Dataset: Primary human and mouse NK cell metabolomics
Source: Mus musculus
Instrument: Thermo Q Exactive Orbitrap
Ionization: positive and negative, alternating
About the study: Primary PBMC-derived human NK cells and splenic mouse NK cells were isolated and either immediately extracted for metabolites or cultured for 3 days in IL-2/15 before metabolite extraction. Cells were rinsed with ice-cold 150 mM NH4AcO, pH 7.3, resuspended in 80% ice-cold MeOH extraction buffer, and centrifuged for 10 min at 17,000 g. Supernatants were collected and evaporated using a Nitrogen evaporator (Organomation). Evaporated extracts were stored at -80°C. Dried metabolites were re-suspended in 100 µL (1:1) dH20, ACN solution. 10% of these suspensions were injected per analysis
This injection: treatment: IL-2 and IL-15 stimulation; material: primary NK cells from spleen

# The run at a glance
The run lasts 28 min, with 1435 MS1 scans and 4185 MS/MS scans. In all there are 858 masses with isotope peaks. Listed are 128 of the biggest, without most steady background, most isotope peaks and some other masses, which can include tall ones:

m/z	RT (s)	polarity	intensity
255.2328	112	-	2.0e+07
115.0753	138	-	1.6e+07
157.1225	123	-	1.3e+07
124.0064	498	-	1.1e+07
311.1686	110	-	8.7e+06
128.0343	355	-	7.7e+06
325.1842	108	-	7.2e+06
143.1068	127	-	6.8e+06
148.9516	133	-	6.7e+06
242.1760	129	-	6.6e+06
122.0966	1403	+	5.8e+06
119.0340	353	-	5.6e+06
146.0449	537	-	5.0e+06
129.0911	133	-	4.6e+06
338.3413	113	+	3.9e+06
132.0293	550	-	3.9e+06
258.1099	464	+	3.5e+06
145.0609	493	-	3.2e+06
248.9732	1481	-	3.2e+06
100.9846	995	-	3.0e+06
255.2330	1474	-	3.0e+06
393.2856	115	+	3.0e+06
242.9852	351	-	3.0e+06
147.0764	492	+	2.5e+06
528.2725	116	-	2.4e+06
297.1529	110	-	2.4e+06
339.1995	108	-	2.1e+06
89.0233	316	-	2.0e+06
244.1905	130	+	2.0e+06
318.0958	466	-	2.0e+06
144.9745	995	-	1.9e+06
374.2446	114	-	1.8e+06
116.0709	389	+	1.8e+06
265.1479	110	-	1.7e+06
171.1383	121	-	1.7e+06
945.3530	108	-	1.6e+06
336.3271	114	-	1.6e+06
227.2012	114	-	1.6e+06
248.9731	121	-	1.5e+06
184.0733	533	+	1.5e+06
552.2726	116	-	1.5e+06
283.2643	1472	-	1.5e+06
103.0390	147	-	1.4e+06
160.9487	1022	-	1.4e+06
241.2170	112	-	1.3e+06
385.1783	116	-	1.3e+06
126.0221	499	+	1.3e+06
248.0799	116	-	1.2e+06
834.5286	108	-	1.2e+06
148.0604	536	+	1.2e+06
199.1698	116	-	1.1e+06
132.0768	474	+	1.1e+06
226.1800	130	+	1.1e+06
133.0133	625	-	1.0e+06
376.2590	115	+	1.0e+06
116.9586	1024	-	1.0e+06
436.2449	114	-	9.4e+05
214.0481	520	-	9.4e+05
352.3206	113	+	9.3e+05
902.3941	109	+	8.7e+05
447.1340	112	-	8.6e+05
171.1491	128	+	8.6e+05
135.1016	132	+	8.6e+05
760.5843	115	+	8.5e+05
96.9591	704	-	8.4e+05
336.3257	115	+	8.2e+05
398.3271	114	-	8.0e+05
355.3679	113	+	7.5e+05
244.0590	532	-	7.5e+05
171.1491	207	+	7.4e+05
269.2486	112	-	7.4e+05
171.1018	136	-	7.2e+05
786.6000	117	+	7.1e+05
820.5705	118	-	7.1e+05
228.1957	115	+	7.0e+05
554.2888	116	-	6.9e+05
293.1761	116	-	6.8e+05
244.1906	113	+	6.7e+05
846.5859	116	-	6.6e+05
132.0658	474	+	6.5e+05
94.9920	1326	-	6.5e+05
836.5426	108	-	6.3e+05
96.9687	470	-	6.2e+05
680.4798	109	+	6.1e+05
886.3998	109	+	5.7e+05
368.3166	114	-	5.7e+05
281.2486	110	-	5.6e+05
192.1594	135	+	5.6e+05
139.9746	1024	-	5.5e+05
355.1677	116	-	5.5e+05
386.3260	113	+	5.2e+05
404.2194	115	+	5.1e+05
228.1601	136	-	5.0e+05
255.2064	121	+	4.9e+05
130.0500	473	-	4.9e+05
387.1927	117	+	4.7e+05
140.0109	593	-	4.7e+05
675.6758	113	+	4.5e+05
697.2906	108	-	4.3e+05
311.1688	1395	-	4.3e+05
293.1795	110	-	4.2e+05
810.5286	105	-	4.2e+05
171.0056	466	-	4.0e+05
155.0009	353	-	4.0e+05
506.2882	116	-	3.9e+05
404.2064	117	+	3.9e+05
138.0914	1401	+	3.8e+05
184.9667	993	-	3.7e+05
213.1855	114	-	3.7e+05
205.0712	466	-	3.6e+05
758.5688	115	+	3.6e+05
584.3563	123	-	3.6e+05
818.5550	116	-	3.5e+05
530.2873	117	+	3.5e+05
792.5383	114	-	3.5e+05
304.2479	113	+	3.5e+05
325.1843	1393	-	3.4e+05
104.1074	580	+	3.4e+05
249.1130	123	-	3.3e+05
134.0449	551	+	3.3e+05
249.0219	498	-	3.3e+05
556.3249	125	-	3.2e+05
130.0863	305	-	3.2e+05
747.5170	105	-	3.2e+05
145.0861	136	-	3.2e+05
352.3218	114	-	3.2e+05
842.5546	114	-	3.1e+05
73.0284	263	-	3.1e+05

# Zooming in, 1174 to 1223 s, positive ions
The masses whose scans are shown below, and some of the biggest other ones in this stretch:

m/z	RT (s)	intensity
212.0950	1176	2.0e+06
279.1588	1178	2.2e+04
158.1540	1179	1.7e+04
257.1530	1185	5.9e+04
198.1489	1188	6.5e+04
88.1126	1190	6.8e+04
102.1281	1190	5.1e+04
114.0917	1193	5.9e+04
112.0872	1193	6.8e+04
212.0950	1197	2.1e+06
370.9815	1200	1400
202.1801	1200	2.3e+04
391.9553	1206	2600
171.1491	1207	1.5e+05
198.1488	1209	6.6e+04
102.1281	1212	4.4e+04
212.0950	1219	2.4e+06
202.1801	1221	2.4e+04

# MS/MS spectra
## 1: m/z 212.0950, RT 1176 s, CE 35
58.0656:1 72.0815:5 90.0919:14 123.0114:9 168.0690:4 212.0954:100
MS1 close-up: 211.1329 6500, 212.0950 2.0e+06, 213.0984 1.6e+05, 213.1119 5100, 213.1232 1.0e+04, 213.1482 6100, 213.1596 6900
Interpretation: The ion is C7H18NO4S+. Class: Organic sulfonic acids and derivatives.
Fragment ions:
- 58.0656 = C3H8N+
- 72.0815 = C4H10N+
- 90.0919 = C4H12NO+
- 123.0114 = C3H7O3S+
- 168.0690 = C5H14NO3S+
- 212.0954 = C7H18NO4S+ precursor

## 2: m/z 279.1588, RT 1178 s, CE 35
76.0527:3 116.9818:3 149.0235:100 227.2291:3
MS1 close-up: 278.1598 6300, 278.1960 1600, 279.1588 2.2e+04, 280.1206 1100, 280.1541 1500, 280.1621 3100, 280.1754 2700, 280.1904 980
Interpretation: The ion is C16H23O4+.
Fragment ions:
- 149.0235 = C8H5O3+

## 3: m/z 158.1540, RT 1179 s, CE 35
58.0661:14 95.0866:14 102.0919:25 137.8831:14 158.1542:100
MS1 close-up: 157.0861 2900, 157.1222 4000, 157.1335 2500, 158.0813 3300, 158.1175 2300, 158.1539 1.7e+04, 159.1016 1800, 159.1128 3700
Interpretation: Ion C9H20NO+, likely [M+H]+ of C9H19NO; structure open.
Fragment ions:
- 58.0661 = C3H8N+
- 95.0866 = C7H11+
- 102.0919 = C5H12NO+
- 158.1542 = C9H20NO+ precursor

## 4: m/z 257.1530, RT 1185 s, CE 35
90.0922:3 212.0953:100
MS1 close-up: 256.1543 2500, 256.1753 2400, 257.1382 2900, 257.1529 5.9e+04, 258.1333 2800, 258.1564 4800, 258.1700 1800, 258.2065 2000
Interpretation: Best ion formula, uncertain: C12H21N2O4+. Another ion of the same compound would help confirm this. Some main peaks are unassigned, so the spectrum may be mixed.

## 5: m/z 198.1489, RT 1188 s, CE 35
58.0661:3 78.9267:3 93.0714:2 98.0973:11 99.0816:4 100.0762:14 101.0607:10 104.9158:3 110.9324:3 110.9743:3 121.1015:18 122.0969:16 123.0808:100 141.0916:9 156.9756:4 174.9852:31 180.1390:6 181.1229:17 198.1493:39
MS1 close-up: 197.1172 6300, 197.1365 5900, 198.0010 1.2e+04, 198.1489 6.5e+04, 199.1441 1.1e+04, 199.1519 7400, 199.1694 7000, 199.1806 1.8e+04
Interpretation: Ion C11H20NO2+, likely [M+H]+ of C11H19NO2; structure open.
Fragment ions:
- 98.0973 = C6H12N+
- 99.0816 = C6H11O+
- 100.0762 = C5H10NO+
- 101.0607 = C5H9O2+
- 121.1015 = C9H13+
- 122.0969 = C8H12N+
- 123.0808 = C8H11O+
- 141.0916 = C8H13O2+
- 180.1390 = C11H18NO+
- 181.1229 = C11H17O2+
- 198.1493 = C11H20NO2+ precursor

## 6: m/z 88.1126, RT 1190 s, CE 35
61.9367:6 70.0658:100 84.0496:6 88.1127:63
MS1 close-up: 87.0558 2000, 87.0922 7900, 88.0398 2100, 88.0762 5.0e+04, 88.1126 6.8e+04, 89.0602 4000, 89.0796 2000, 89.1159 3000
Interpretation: Best ion formula, uncertain: C5H14N+.

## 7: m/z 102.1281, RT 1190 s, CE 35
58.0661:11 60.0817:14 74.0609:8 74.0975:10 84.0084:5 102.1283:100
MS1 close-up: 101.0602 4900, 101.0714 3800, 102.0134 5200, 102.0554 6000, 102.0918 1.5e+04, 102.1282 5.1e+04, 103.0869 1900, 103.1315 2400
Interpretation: The ion is C6H16N+.
Fragment ions:
- 58.0661 = C3H8N+
- 60.0817 = C3H10N+
- 74.0975 = C4H12N+
- 102.1283 = C6H16N+ precursor

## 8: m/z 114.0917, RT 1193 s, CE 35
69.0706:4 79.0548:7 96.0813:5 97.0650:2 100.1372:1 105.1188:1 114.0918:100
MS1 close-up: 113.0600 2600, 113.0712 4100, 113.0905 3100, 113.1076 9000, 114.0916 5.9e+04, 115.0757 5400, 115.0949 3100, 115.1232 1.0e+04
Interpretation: The ion is C6H12NO+.
Fragment ions:
- 69.0706 = C5H9+
- 79.0548 = C6H7+
- 96.0813 = C6H10N+
- 97.0650 = C6H9O+
- 114.0918 = C6H12NO+ precursor

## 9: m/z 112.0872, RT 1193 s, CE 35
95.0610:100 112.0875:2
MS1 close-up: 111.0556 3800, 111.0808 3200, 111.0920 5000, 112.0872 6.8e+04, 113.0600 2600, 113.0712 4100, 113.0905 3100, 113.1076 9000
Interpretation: Best ion formula, uncertain: C5H10N3+. Another ion of the same compound would help confirm this.
Fragment ions:
- 95.0610 = C5H7N2+
- 112.0875 = C5H10N3+ precursor

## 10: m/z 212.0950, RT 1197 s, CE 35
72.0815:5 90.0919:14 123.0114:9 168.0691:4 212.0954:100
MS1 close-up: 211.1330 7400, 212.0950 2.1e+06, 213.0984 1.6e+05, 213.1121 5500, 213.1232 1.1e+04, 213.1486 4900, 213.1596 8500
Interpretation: The ion is C7H18NO4S+.
Fragment ions:
- 72.0815 = C4H10N+
- 90.0919 = C4H12NO+
- 123.0114 = C3H7O3S+
- 168.0691 = C5H14NO3S+
- 212.0954 = C7H18NO4S+ precursor

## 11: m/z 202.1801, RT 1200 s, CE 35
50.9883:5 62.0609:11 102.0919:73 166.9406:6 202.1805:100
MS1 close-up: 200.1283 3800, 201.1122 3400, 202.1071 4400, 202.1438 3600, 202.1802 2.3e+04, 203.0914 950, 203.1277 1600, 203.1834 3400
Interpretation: The ion is C11H24NO2+.
Fragment ions:
- 62.0609 = C2H8NO+
- 102.0919 = C5H12NO+
- 202.1805 = C11H24NO2+ precursor

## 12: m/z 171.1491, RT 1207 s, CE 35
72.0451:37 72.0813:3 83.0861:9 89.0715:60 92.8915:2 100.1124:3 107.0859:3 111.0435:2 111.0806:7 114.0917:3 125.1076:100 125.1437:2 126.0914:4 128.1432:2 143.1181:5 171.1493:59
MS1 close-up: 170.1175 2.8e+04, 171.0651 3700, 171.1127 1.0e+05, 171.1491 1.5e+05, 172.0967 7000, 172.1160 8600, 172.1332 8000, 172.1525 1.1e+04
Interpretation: Ion C9H19N2O+, likely [M+H]+ of C9H18N2O; structure open.
Fragment ions:
- 72.0451 = C3H6NO+
- 83.0861 = C6H11+
- 89.0715 = C3H9N2O+
- 111.0806 = C7H11O+
- 125.1076 = C7H13N2+
- 143.1181 = C7H15N2O+
- 171.1493 = C9H19N2O+ precursor

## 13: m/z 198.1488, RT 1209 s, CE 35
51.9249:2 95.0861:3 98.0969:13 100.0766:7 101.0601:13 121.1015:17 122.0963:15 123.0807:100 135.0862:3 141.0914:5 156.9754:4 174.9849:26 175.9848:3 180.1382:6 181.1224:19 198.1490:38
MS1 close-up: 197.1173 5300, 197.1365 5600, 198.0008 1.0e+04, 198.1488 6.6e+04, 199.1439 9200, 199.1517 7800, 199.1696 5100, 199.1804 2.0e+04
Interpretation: The ion is C11H20NO2+.
Fragment ions:
- 98.0969 = C6H12N+
- 100.0766 = C5H10NO+
- 101.0601 = C5H9O2+
- 121.1015 = C9H13+
- 122.0963 = C8H12N+
- 123.0807 = C8H11O+
- 141.0914 = C8H13O2+
- 180.1382 = C11H18NO+
- 181.1224 = C11H17O2+
- 198.1490 = C11H20NO2+ precursor

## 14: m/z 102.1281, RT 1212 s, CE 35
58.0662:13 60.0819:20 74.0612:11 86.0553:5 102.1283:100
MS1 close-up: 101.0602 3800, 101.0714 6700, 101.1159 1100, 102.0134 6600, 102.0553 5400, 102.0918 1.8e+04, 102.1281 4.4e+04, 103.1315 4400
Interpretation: The ion is C6H16N+.
Fragment ions:
- 58.0662 = C3H8N+
- 60.0819 = C3H10N+
- 102.1283 = C6H16N+ precursor

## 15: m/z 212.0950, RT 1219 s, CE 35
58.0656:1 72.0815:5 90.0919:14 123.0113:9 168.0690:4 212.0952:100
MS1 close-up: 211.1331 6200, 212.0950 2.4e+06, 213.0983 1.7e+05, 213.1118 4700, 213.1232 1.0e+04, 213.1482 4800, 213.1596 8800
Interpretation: The ion is C7H18NO4S+.
Fragment ions:
- 58.0656 = C3H8N+
- 72.0815 = C4H10N+
- 90.0919 = C4H12NO+
- 123.0113 = C3H7O3S+
- 168.0690 = C5H14NO3S+
- 212.0952 = C7H18NO4S+ precursor

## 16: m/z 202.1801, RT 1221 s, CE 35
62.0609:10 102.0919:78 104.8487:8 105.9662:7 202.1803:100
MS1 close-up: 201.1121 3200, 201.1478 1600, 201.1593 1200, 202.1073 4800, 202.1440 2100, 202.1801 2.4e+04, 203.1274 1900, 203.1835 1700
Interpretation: The ion is C11H24NO2+.
Fragment ions:
- 62.0609 = C2H8NO+
- 102.0919 = C5H12NO+
- 202.1803 = C11H24NO2+ precursor

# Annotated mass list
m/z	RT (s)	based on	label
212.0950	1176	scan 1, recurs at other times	C7H18NO4S+ (perhaps background, or a peak's tail)
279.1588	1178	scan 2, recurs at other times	C16H23O4+ (perhaps background, or a peak's tail)
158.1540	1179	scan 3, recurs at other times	probably C9H19NO [M+H]+ (perhaps background, or a peak's tail)
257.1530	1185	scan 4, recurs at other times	tentatively C12H21N2O4+ (the spectrum may be mixed) (perhaps background, or a peak's tail)
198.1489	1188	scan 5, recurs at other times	probably C11H19NO2 [M+H]+ (perhaps background, or a peak's tail)
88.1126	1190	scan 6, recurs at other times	tentatively C5H14N+ (perhaps background, or a peak's tail)
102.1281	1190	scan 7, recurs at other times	C6H16N+ (perhaps background, or a peak's tail)
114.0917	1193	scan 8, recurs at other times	C6H12NO+ (perhaps background, or a peak's tail)
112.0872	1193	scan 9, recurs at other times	tentatively C5H10N3+ (perhaps background, or a peak's tail)
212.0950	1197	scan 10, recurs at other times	C7H18NO4S+ (perhaps background, or a peak's tail)
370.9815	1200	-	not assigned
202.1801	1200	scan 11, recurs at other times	C11H24NO2+ (perhaps background, or a peak's tail)
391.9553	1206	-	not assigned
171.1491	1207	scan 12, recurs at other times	probably C9H18N2O [M+H]+ (perhaps background, or a peak's tail)
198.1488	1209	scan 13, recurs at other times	C11H20NO2+ (perhaps background, or a peak's tail)
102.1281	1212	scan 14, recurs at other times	C6H16N+ (perhaps background, or a peak's tail)
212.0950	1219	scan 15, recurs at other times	C7H18NO4S+ (perhaps background, or a peak's tail)
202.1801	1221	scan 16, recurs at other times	C11H24NO2+ (perhaps background, or a peak's tail)